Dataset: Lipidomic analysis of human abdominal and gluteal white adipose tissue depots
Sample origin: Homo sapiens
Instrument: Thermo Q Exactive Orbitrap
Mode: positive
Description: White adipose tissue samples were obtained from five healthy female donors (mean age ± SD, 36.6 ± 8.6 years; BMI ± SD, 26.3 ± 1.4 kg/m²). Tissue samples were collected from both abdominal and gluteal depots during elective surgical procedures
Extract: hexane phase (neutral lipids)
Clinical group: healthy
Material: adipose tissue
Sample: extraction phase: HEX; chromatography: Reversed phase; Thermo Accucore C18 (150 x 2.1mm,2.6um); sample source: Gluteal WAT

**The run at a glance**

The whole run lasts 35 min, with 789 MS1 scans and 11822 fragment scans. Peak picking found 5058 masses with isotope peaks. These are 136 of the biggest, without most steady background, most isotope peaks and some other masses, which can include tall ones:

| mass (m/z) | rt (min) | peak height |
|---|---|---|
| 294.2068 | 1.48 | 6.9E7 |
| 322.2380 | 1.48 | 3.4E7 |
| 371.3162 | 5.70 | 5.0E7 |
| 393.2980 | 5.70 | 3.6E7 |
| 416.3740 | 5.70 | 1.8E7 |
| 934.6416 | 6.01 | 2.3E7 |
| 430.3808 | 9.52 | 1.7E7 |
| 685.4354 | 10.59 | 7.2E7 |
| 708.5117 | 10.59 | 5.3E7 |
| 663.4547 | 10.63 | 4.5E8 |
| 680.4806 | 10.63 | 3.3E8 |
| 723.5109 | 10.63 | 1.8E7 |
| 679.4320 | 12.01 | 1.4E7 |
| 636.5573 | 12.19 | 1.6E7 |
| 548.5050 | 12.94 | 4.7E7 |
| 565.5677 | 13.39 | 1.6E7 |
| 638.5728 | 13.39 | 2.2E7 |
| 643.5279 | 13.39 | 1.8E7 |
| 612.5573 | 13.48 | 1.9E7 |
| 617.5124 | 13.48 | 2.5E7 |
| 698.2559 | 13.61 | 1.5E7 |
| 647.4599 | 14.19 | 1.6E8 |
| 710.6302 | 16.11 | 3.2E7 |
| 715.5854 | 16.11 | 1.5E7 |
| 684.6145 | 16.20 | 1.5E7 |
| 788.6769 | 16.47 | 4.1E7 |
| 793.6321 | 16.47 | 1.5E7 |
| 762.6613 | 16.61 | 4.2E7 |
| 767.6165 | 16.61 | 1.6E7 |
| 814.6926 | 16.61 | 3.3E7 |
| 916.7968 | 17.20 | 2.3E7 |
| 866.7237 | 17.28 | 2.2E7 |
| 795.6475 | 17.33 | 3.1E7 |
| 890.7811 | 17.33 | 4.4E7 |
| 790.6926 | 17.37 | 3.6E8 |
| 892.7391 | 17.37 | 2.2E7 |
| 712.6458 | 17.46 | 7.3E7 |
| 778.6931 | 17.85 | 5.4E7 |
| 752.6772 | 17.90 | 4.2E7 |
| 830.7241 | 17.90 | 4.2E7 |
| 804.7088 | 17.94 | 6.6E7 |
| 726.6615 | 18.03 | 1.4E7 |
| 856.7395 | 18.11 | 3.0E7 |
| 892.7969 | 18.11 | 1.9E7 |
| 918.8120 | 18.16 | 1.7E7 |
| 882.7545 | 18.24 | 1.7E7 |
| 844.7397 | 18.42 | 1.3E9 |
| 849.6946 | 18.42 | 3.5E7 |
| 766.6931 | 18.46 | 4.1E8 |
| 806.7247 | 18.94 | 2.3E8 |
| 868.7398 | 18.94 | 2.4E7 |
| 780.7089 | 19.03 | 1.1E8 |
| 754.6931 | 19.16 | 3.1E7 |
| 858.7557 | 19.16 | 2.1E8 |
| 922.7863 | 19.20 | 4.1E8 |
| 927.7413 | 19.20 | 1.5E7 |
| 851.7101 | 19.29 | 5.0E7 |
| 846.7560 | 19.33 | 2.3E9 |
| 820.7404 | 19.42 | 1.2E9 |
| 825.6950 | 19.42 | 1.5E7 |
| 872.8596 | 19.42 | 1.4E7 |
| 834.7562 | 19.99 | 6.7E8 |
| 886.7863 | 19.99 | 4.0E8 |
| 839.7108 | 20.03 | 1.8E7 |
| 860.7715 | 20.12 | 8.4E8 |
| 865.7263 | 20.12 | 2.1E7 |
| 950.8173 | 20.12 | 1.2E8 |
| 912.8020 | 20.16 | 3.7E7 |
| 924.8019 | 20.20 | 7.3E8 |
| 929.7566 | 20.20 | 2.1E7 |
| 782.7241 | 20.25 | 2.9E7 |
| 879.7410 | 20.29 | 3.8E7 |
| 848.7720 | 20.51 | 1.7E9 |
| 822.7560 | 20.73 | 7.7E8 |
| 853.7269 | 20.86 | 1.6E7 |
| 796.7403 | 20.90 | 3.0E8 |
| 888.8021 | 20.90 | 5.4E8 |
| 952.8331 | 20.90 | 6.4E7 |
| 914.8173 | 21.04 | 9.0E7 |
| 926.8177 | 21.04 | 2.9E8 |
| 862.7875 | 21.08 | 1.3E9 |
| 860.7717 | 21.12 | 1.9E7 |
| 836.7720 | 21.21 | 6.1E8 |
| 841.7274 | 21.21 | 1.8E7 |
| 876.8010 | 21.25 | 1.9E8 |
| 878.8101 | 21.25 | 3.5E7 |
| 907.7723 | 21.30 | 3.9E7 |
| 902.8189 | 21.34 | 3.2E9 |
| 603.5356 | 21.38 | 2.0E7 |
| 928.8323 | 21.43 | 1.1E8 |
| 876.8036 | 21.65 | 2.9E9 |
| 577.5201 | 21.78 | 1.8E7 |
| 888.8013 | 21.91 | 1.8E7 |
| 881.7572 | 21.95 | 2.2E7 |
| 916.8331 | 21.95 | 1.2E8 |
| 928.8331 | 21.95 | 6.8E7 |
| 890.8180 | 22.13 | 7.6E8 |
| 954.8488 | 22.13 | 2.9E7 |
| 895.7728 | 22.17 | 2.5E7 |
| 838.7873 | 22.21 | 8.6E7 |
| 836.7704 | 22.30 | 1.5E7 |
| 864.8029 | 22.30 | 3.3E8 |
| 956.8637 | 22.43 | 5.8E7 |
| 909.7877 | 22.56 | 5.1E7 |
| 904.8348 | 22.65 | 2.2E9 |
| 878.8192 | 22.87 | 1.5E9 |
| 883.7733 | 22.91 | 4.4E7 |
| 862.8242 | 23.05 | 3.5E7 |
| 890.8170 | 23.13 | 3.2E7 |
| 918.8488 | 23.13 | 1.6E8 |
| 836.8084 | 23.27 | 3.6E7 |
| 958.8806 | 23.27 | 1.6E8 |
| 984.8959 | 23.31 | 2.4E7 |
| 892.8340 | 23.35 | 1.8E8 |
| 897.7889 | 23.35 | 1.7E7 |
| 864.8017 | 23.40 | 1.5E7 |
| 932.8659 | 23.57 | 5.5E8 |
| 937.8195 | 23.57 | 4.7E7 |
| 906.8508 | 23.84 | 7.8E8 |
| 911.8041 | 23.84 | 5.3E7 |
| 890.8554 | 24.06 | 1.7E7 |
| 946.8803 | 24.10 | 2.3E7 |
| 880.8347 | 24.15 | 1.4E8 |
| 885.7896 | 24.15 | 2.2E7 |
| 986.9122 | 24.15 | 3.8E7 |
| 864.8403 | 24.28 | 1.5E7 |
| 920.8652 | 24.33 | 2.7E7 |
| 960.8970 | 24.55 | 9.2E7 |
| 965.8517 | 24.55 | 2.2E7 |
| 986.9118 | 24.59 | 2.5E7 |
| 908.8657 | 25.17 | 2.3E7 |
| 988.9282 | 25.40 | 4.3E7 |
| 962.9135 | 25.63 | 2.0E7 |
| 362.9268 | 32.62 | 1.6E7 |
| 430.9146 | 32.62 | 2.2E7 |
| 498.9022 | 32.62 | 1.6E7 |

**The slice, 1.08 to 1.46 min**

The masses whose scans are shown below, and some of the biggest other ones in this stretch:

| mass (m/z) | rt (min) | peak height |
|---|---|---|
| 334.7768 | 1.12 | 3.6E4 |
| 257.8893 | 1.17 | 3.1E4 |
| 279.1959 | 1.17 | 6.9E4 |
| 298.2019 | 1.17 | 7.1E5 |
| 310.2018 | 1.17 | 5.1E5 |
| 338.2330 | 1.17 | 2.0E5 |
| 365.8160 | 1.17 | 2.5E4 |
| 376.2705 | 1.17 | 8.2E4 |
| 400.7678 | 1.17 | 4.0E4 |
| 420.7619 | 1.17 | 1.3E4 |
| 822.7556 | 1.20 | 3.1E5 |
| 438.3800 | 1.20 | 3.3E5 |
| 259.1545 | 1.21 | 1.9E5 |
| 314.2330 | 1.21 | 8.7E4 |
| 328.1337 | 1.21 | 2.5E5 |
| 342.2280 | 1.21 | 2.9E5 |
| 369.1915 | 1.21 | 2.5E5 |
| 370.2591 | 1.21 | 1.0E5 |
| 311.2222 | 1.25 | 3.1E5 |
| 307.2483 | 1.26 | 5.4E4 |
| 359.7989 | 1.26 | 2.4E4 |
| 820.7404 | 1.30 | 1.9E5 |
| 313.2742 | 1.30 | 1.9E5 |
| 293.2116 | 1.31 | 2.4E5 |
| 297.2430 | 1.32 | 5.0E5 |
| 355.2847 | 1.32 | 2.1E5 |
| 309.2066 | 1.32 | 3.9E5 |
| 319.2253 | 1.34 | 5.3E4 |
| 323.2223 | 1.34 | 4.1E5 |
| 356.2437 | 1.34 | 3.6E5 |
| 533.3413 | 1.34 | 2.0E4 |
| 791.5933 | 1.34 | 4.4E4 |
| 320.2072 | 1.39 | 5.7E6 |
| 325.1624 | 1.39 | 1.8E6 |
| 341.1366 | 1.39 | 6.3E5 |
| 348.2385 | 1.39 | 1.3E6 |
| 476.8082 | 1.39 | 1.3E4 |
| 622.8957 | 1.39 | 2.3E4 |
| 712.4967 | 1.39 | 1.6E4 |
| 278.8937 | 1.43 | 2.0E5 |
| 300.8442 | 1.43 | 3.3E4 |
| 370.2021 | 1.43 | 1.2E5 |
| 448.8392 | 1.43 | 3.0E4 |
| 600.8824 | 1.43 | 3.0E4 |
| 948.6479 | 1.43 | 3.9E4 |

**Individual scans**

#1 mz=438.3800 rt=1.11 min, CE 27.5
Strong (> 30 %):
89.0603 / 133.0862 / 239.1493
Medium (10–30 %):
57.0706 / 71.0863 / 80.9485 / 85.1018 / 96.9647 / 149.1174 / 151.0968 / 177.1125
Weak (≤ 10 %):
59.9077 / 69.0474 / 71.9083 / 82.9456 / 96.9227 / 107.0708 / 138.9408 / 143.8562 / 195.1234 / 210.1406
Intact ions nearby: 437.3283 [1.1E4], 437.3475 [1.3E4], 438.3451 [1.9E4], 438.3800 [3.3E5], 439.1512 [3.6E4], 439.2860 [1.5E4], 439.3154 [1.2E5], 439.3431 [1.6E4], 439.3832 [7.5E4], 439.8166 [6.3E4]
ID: Likely formula C23H48O6 ([M+NH4]+, ion C23H52NO6+). (p = 0.94).
Annotated peaks: 57.0706 C4H9+; 71.0863 C5H11+; 85.1018 C6H13+; 107.0708 C4H11O3+; 151.0968 C6H15O4+; 195.1234 C8H19O5+; 239.1493 C10H23O6+

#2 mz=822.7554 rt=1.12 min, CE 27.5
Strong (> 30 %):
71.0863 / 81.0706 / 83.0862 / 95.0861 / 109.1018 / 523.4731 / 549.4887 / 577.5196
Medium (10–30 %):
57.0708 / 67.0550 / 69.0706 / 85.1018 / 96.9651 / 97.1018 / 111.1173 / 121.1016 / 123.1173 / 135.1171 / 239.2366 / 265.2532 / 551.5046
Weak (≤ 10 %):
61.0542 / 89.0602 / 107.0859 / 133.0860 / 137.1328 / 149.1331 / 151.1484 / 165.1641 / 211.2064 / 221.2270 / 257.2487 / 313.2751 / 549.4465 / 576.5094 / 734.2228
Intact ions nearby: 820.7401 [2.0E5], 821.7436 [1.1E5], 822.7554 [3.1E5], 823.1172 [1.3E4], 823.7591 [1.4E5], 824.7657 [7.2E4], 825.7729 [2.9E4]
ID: triacylglycerol; TG 48:1; C51H96O6; [M+NH4]+.
Annotated peaks: 57.0708 C4H9+; 67.0550 C5H7+; 69.0706 C5H9+; 71.0863 C5H11+; 81.0706 C6H9+; 83.0862 C6H11+; 85.1018 C6H13+; 95.0861 C7H11+; 97.1018 C7H13+; 107.0859 C8H11+; 109.1018 C8H13+; 111.1173 C8H15+; 151.1484 C11H19+; 211.2064 C14H27O+; 265.2532 C18H33O+; 313.2751 C19H37O3+; 523.4731 C33H63O4+; 549.4887 C35H65O4+; 551.5046 C35H67O4+

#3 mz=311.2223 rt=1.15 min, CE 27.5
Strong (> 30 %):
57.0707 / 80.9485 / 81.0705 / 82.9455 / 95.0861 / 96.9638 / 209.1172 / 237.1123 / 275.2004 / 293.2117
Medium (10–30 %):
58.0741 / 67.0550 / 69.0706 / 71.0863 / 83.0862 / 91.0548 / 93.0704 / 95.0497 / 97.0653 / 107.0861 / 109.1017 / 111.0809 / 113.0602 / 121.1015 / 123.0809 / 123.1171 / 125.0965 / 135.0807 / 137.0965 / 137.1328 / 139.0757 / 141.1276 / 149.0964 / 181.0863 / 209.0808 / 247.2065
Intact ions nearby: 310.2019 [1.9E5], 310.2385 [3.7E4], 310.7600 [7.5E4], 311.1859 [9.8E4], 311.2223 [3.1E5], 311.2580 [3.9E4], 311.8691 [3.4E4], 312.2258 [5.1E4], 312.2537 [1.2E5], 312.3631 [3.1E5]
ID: Ion formula C18H31O4+; adduct and structure open. (p = 0.91).
Annotated peaks: 57.0707 C4H9+; 67.0550 C5H7+; 69.0706 C5H9+; 71.0863 C5H11+; 81.0705 C6H9+; 83.0862 C6H11+; 91.0548 C7H7+; 93.0704 C7H9+; 95.0497 C6H7O+; 95.0861 C7H11+; 97.0653 C6H9O+; 107.0861 C8H11+; 109.1017 C8H13+; 111.0809 C7H11O+; 113.0602 C6H9O2+; 123.0809 C8H11O+; 125.0965 C8H13O+; 135.0807 C9H11O+; 137.0965 C9H13O+; 139.0757 C8H11O2+; 141.1276 C9H17O+; 149.0964 C10H13O+; 181.0863 C10H13O3+; 209.1172 C12H17O3+; 247.2065 C17H27O+; 293.2117 C18H29O3+

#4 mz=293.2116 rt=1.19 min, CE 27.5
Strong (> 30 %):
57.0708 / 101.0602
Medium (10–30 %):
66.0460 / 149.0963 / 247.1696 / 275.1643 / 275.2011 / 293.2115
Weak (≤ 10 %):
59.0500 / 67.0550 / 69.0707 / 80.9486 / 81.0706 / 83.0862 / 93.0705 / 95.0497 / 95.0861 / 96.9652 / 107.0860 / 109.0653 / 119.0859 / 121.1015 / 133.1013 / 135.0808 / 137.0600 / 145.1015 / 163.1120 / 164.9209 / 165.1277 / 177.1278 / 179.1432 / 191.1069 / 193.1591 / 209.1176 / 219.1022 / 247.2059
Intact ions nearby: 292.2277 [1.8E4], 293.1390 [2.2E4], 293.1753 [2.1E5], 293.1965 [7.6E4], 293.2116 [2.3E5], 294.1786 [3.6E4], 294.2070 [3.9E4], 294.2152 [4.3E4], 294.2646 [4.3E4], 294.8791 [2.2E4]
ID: Ion formula C18H29O3+; adduct and structure open. (p = 0.98).
Annotated peaks: 57.0708 C4H9+; 59.0500 C3H7O+; 67.0550 C5H7+; 69.0707 C5H9+; 81.0706 C6H9+; 83.0862 C6H11+; 93.0705 C7H9+; 95.0497 C6H7O+; 95.0861 C7H11+; 101.0602 C5H9O2+; 107.0860 C8H11+; 109.0653 C7H9O+; 119.0859 C9H11+; 133.1013 C10H13+; 135.0808 C9H11O+; 137.0600 C8H9O2+; 145.1015 C11H13+; 149.0963 C10H13O+; 163.1120 C11H15O+; 165.1277 C11H17O+; 177.1278 C12H17O+; 179.1432 C12H19O+; 191.1069 C12H15O2+; 193.1591 C13H21O+; 209.1176 C12H17O3+; 247.1696 C16H23O2+; 247.2059 C17H27O+; 275.2011 C18H27O2+; 293.2115 C18H29O3+ (precursor)

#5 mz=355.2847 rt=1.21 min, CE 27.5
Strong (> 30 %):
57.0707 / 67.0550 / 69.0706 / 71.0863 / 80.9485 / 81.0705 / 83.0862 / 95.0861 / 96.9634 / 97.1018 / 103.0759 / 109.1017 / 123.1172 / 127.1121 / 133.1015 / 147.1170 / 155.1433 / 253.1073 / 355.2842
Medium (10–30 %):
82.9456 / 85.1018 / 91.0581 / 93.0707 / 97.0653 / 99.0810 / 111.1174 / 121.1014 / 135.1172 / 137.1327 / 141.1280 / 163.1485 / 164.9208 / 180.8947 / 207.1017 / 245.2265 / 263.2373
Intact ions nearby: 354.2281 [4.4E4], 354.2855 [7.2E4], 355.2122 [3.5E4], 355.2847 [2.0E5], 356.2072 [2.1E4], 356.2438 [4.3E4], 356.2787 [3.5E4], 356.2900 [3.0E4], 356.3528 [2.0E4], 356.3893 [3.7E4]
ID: Ion formula C21H39O4+; adduct and structure open. Possibly formed in the source. (p = 1.00).
Annotated peaks: 57.0707 C4H9+; 67.0550 C5H7+; 69.0706 C5H9+; 71.0863 C5H11+; 81.0705 C6H9+; 83.0862 C6H11+; 85.1018 C6H13+; 93.0707 C7H9+; 95.0861 C7H11+; 97.0653 C6H9O+; 97.1018 C7H13+; 99.0810 C6H11O+; 103.0759 C5H11O2+; 109.1017 C8H13+; 111.1174 C8H15+; 127.1121 C8H15O+; 133.1015 C10H13+; 141.1280 C9H17O+; 147.1170 C11H15+; 155.1433 C10H19O+; 163.1485 C12H19+; 263.2373 C18H31O+; 355.2842 C21H39O4+ (precursor)

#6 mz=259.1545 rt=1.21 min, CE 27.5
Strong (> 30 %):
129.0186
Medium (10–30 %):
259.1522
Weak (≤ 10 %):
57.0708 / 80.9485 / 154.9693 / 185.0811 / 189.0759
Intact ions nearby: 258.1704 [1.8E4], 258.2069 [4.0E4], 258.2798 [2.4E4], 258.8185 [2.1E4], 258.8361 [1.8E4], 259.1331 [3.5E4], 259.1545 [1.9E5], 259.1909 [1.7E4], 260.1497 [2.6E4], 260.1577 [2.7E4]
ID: Likely formula C13H22O5 ([M+H]+, ion C13H23O5+). (p = 0.96).
Ranked candidates for C13H22O5 [M+H]+: bis(2-methylpropyl) 3-oxopentanedioate, CC(C)COC(=O)CC(=O)CC(=O)OCC(C)C (0.09); dibutyl 3-oxopentanedioate, CCCCOC(=O)CC(=O)CC(=O)OCCCC (0.08); dibutyl 2-acetylpropanedioate, CCCCOC(=O)C(C(C)=O)C(=O)OCCCC (0.06); bis(2-methylpropyl) 2-acetylpropanedioate, CC(=O)C(C(=O)OCC(C)C)C(=O)OCC(C)C (0.05); none of these (0.72)
Annotated peaks: 57.0708 C4H9+; 129.0186 C5H5O4+; 185.0811 C9H13O4+; 259.1522 C13H23O5+ (precursor)

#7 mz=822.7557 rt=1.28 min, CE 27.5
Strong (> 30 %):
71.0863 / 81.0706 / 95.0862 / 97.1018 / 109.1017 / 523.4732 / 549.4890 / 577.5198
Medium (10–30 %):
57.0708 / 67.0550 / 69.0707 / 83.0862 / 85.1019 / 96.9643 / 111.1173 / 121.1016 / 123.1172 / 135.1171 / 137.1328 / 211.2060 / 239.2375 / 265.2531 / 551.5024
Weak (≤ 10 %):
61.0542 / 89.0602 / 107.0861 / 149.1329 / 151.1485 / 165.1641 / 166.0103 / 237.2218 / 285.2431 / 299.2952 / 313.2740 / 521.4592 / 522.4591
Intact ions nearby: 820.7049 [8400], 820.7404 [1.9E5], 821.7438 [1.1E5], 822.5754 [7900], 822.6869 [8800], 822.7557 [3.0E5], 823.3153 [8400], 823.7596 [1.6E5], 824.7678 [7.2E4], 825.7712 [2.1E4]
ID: Level 3: TG 48:1 | C51H96O6 | [M+NH4]+.
Annotated peaks: 57.0708 C4H9+; 67.0550 C5H7+; 69.0707 C5H9+; 71.0863 C5H11+; 81.0706 C6H9+; 83.0862 C6H11+; 85.1019 C6H13+; 95.0862 C7H11+; 97.1018 C7H13+; 109.1017 C8H13+; 111.1173 C8H15+; 151.1485 C11H19+; 211.2060 C14H27O+; 237.2218 C16H29O+; 239.2375 C16H31O+; 265.2531 C18H33O+; 299.2952 C19H39O2+; 521.4592 C33H61O4+; 523.4732 C33H63O4+; 549.4890 C35H65O4+; 577.5198 C37H69O4+

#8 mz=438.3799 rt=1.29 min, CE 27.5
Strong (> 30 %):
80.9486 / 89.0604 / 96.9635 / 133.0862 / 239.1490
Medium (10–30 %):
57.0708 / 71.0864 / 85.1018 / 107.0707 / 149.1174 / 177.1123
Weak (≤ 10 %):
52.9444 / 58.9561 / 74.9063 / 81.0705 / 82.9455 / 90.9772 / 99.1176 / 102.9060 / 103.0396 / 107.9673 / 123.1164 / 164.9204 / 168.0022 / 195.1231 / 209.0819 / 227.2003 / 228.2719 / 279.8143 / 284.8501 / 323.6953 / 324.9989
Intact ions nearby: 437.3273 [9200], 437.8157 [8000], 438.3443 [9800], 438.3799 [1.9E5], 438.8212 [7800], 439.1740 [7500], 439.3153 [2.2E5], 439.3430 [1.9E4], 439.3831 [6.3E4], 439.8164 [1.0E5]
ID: Likely formula C23H48O6 ([M+NH4]+, ion C23H52NO6+). (p = 0.90).
Annotated peaks: 57.0708 C4H9+; 71.0864 C5H11+; 81.0705 C6H9+; 85.1018 C6H13+; 99.1176 C7H15+; 103.0396 C4H7O3+; 107.0707 C4H11O3+; 195.1231 C8H19O5+

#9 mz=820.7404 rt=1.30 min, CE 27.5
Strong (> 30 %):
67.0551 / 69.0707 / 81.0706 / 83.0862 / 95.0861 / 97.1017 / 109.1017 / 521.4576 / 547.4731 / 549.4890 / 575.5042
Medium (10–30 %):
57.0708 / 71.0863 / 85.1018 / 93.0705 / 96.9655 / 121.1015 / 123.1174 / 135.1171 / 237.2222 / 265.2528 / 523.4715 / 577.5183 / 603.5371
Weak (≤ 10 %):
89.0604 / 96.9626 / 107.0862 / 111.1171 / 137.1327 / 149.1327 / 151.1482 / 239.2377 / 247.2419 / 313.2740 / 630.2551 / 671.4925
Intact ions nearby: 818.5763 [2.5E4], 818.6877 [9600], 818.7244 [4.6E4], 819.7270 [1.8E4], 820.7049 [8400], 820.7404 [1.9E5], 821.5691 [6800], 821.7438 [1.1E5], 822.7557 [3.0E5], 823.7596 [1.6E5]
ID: [M+NH4]+ of TG 48:2, C51H94O6 (rule-based lipid annotation). Only the total of carbons and double bonds is known.
Annotated peaks: 57.0708 C4H9+; 67.0551 C5H7+; 69.0707 C5H9+; 71.0863 C5H11+; 81.0706 C6H9+; 83.0862 C6H11+; 85.1018 C6H13+; 93.0705 C7H9+; 95.0861 C7H11+; 97.1017 C7H13+; 107.0862 C8H11+; 109.1017 C8H13+; 111.1171 C8H15+; 151.1482 C11H19+; 237.2222 C16H29O+; 239.2377 C16H31O+; 521.4576 C33H61O4+; 547.4731 C35H63O4+; 549.4890 C35H65O4+; 575.5042 C37H67O4+; 603.5371 C39H71O4+

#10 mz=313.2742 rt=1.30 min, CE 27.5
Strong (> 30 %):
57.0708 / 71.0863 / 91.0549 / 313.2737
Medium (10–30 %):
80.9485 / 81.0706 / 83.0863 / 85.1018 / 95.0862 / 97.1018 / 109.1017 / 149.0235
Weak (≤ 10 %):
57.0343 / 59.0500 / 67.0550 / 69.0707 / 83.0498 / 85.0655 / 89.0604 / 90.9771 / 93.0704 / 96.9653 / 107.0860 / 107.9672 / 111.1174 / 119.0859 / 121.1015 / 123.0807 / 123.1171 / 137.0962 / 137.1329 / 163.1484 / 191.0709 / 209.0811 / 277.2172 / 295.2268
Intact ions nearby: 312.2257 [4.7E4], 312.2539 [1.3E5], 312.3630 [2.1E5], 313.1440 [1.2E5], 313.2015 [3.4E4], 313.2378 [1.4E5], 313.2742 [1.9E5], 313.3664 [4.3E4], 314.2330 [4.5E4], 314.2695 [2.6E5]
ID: Ion formula C19H37O3+; adduct and structure open. Possibly formed in the source. (p = 1.00).
Annotated peaks: 57.0343 C3H5O+; 57.0708 C4H9+; 59.0500 C3H7O+; 67.0550 C5H7+; 69.0707 C5H9+; 71.0863 C5H11+; 81.0706 C6H9+; 83.0498 C5H7O+; 83.0863 C6H11+; 85.0655 C5H9O+; 85.1018 C6H13+; 91.0549 C7H7+; 93.0704 C7H9+; 95.0862 C7H11+; 97.1018 C7H13+; 109.1017 C8H13+; 111.1174 C8H15+; 119.0859 C9H11+; 123.0807 C8H11O+; 313.2737 C19H37O3+ (precursor)

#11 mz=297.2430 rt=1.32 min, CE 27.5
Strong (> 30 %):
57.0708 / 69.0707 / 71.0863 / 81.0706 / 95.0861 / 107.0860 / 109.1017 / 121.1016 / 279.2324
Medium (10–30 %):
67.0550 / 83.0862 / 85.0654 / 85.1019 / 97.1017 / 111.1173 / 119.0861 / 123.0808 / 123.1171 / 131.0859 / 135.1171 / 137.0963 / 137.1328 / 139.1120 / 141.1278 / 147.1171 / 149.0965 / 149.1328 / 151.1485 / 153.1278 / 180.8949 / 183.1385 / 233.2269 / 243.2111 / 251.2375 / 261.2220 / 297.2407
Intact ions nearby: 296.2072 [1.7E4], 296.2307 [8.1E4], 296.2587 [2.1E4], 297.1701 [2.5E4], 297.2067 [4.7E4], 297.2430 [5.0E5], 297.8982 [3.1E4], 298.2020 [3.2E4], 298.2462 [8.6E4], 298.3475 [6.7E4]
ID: Ion formula C18H33O3+; adduct and structure open. (p = 1.00).
Annotated peaks: 57.0708 C4H9+; 67.0550 C5H7+; 69.0707 C5H9+; 71.0863 C5H11+; 81.0706 C6H9+; 83.0862 C6H11+; 85.0654 C5H9O+; 85.1019 C6H13+; 95.0861 C7H11+; 97.1017 C7H13+; 107.0860 C8H11+; 109.1017 C8H13+; 111.1173 C8H15+; 119.0861 C9H11+; 123.0808 C8H11O+; 131.0859 C10H11+; 137.0963 C9H13O+; 139.1120 C9H15O+; 141.1278 C9H17O+; 147.1171 C11H15+; 149.0965 C10H13O+; 151.1485 C11H19+; 153.1278 C10H17O+; 183.1385 C11H19O2+; 233.2269 C17H29+; 243.2111 C18H27+; 251.2375 C17H31O+; 261.2220 C18H29O+; 279.2324 C18H31O2+; 297.2407 C18H33O3+ (precursor)

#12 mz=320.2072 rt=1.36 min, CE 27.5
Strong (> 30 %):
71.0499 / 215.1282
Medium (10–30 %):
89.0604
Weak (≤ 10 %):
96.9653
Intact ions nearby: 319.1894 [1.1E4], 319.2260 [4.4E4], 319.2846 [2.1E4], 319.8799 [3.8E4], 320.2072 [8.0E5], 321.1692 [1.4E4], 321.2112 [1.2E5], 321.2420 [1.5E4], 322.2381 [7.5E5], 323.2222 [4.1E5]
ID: Ion formula C15H30NO6+; adduct and structure open. (p = 1.00).
Annotated peaks: 71.0499 C4H7O+; 89.0604 C4H9O2+; 215.1282 C11H19O4+

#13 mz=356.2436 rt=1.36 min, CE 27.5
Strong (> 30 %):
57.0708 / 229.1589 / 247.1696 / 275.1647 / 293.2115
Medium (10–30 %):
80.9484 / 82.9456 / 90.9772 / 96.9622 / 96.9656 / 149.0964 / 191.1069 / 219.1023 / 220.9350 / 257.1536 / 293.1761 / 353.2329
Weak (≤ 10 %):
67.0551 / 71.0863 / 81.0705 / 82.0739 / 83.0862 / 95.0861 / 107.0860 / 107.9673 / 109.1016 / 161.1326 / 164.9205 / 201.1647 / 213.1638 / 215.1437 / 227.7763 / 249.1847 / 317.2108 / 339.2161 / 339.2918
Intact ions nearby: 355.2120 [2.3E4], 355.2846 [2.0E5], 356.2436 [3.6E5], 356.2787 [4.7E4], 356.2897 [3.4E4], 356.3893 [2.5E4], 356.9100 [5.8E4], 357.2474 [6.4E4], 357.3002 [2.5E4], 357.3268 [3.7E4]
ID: Likely formula C19H30O5 ([M+NH4]+, ion C19H34NO5+). (p = 0.92).
Annotated peaks: 57.0708 C4H9+; 67.0551 C5H7+; 71.0863 C5H11+; 81.0705 C6H9+; 83.0862 C6H11+; 95.0861 C7H11+; 107.0860 C8H11+; 109.1016 C8H13+; 149.0964 C10H13O+; 161.1326 C12H17+; 191.1069 C12H15O2+; 213.1638 C16H21+; 229.1589 C16H21O+; 247.1696 C16H23O2+; 275.1647 C17H23O3+; 293.1761 C17H25O4+; 293.2115 C18H29O3+

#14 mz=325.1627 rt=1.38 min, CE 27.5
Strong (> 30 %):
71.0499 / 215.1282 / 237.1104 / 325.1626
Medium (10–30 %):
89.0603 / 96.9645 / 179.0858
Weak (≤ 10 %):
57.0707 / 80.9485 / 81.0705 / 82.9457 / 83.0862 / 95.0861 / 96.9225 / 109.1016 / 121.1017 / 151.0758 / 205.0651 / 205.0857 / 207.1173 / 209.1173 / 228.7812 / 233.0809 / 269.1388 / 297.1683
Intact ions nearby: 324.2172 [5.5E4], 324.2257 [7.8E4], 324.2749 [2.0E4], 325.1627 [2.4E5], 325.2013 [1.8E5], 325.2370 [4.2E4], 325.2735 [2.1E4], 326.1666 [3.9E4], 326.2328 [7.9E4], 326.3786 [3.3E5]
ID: Appears at about the same time as scan 12, and the two masses fit one molecule, C15H26O6, as [M+NH4]+ there and [M+Na]+ here. [M+Na]+ of C15H26O6, probably Tributyrin (C4:0), CCCC(=O)OCC(COC(=O)CCC)OC(=O)CCC. (p = 0.81) The spectrum may be mixed.
Ranked candidates for C15H26O6 [M+Na]+: Tributyrin (C4:0), CCCC(=O)OCC(COC(=O)CCC)OC(=O)CCC (0.81); 1,1-di(butanoyloxy)propyl butanoate, CCCC(=O)OC(CC)(OC(=O)CCC)OC(=O)CCC (0.04); 2,3-bis(2-methylpropanoyloxy)propyl 2-methylpropanoate, CC(C)C(=O)OCC(COC(=O)C(C)C)OC(=O)C(C)C (0.03); none of these (0.12)
Annotated peaks: 57.0707 C4H9+; 71.0499 C4H7O+ (piece *C(=O)CCC); 81.0705 C6H9+; 89.0603 C4H9O2+ (piece *OC(=O)CCC); 209.1173 C12H17O3+; 215.1282 C11H19O4+; 237.1104 C11H18NaO4+; 325.1626 C15H26NaO6+ (precursor)

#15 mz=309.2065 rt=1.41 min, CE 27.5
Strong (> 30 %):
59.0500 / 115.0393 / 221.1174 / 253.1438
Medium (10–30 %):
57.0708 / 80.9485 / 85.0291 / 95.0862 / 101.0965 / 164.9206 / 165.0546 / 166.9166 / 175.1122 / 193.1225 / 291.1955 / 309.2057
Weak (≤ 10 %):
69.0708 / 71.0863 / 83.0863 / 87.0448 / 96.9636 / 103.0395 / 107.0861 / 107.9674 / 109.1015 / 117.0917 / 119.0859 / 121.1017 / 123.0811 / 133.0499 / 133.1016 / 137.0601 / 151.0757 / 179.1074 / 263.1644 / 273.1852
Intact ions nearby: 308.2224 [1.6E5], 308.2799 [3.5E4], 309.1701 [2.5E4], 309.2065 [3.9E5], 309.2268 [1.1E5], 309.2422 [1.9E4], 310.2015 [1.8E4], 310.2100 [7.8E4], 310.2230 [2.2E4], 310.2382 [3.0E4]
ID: Ion formula C18H29O4+; adduct and structure open. (p = 0.98).
Annotated peaks: 57.0708 C4H9+; 59.0500 C3H7O+; 69.0708 C5H9+; 71.0863 C5H11+; 83.0863 C6H11+; 85.0291 C4H5O2+; 87.0448 C4H7O2+; 95.0862 C7H11+; 101.0965 C6H13O+; 103.0395 C4H7O3+; 107.0861 C8H11+; 109.1015 C8H13+; 115.0393 C5H7O3+; 117.0917 C6H13O2+; 119.0859 C9H11+; 123.0811 C8H11O+; 133.0499 C5H9O4+; 133.1016 C10H13+; 137.0601 C8H9O2+; 151.0757 C9H11O2+; 165.0546 C9H9O3+; 175.1122 C12H15O+; 179.1074 C11H15O2+; 193.1225 C12H17O2+; 221.1174 C13H17O3+; 253.1438 C14H21O4+; 273.1852 C18H25O2+; 309.2057 C18H29O4+ (precursor)

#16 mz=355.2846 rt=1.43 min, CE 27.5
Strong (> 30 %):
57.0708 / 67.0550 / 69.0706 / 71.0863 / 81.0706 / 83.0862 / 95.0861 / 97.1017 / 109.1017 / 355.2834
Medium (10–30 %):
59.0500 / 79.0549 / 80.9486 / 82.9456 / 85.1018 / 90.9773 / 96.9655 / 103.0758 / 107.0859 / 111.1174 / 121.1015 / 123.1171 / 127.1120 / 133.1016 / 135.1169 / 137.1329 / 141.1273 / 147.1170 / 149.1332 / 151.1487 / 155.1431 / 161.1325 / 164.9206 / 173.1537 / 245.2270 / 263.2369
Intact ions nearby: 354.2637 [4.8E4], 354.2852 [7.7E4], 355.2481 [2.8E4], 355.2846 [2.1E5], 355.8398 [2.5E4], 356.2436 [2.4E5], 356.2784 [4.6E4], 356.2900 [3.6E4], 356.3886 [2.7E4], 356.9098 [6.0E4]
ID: By mass alone: 151.1487 C11H19+, 147.1170 C11H15+, 133.1016 C10H13+, 127.1120 C8H15O+, 111.1174 C8H15+, 109.1017 C8H13+, 107.0859 C8H11+, 103.0758 C5H11O2+, 97.1017 C7H13+, 95.0861 C7H11+, 85.1018 C6H13+, 83.0862 C6H11+, 81.0706 C6H9+, 79.0549 C6H7+, 71.0863 C5H11+, 69.0706 C5H9+, 67.0550 C5H7+, 59.0500 C3H7O+.

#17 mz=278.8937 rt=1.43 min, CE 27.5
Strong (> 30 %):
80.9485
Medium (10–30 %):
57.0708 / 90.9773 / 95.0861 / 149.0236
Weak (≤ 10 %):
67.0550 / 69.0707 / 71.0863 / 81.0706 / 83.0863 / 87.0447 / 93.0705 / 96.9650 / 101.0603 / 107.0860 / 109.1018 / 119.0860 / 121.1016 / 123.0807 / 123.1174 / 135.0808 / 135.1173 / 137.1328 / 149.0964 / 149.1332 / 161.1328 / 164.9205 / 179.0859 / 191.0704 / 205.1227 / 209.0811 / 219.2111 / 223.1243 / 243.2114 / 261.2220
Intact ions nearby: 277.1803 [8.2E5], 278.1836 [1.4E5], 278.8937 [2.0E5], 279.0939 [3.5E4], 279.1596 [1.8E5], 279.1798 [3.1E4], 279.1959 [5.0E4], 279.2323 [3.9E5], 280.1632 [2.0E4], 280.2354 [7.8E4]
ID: By mass alone: 67.0550 C5H7+. The spectrum may be mixed.

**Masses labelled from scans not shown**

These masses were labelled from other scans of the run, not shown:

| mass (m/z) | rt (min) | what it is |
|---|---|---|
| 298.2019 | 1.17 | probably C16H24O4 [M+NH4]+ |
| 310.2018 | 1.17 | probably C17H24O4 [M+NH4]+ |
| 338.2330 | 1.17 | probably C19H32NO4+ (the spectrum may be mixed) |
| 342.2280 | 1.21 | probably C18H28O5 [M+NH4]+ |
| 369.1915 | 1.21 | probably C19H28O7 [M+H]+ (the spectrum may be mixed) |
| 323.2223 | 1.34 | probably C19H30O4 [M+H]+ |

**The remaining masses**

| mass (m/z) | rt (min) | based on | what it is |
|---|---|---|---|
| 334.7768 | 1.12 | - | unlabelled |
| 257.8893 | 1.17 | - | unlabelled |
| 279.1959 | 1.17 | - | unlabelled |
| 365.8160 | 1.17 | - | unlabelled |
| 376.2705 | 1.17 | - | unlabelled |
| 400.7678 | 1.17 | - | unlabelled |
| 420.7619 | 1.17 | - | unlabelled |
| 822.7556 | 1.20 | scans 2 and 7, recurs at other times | TG 48:1, C51H96O6 [M+NH4]+ (perhaps background, or a peak's tail) |
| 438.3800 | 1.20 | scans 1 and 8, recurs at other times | probably C23H48O6 [M+NH4]+ (perhaps background, or a peak's tail) |
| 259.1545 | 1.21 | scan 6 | probably C13H22O5 [M+H]+ |
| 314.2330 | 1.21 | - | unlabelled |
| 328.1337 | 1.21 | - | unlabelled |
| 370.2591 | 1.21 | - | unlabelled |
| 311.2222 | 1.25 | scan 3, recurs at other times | C18H31O4+ (perhaps background, or a peak's tail) |
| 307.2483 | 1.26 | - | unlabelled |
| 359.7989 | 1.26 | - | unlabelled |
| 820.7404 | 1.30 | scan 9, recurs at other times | TG 48:2, C51H94O6 [M+NH4]+ (perhaps background, or a peak's tail) |
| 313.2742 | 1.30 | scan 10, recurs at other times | C19H37O3+ (perhaps background, or a peak's tail) |
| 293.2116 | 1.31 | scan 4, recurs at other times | C18H29O3+ (perhaps background, or a peak's tail) |
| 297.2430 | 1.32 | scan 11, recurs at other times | C18H33O3+ (perhaps background, or a peak's tail) |
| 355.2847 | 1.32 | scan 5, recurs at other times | C21H39O4+ (perhaps background, or a peak's tail) |
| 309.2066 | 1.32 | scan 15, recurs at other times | C18H29O4+ (perhaps background, or a peak's tail) |
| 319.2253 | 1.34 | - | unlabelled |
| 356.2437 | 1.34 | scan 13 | probably C19H30O5 [M+NH4]+ |
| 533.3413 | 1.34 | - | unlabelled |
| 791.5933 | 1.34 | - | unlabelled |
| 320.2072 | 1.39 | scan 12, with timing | probably [M+NH4]+ of the molecule that gives 325.1624 (likely Tributyrin (C4:0)) |
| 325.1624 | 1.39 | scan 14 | likely Tributyrin (C4:0), C15H26O6 [M+Na]+ (the spectrum may be mixed) |
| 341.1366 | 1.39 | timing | probably [M+K]+ of the molecule that gives 325.1624 (likely Tributyrin (C4:0)) |
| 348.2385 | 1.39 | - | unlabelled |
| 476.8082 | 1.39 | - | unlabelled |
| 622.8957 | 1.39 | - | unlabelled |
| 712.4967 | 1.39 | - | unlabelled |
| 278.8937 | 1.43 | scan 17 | unlabelled |
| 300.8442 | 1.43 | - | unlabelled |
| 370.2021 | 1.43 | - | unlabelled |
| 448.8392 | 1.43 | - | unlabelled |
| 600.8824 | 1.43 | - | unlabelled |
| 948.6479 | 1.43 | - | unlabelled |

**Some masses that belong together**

- At 1.39 min, 3 masses probably come from one molecule, likely Tributyrin (C4:0) (C15H26O6): 325.1624 [M+Na]+, 320.2072 [M+NH4]+ and 341.1366 [M+K]+.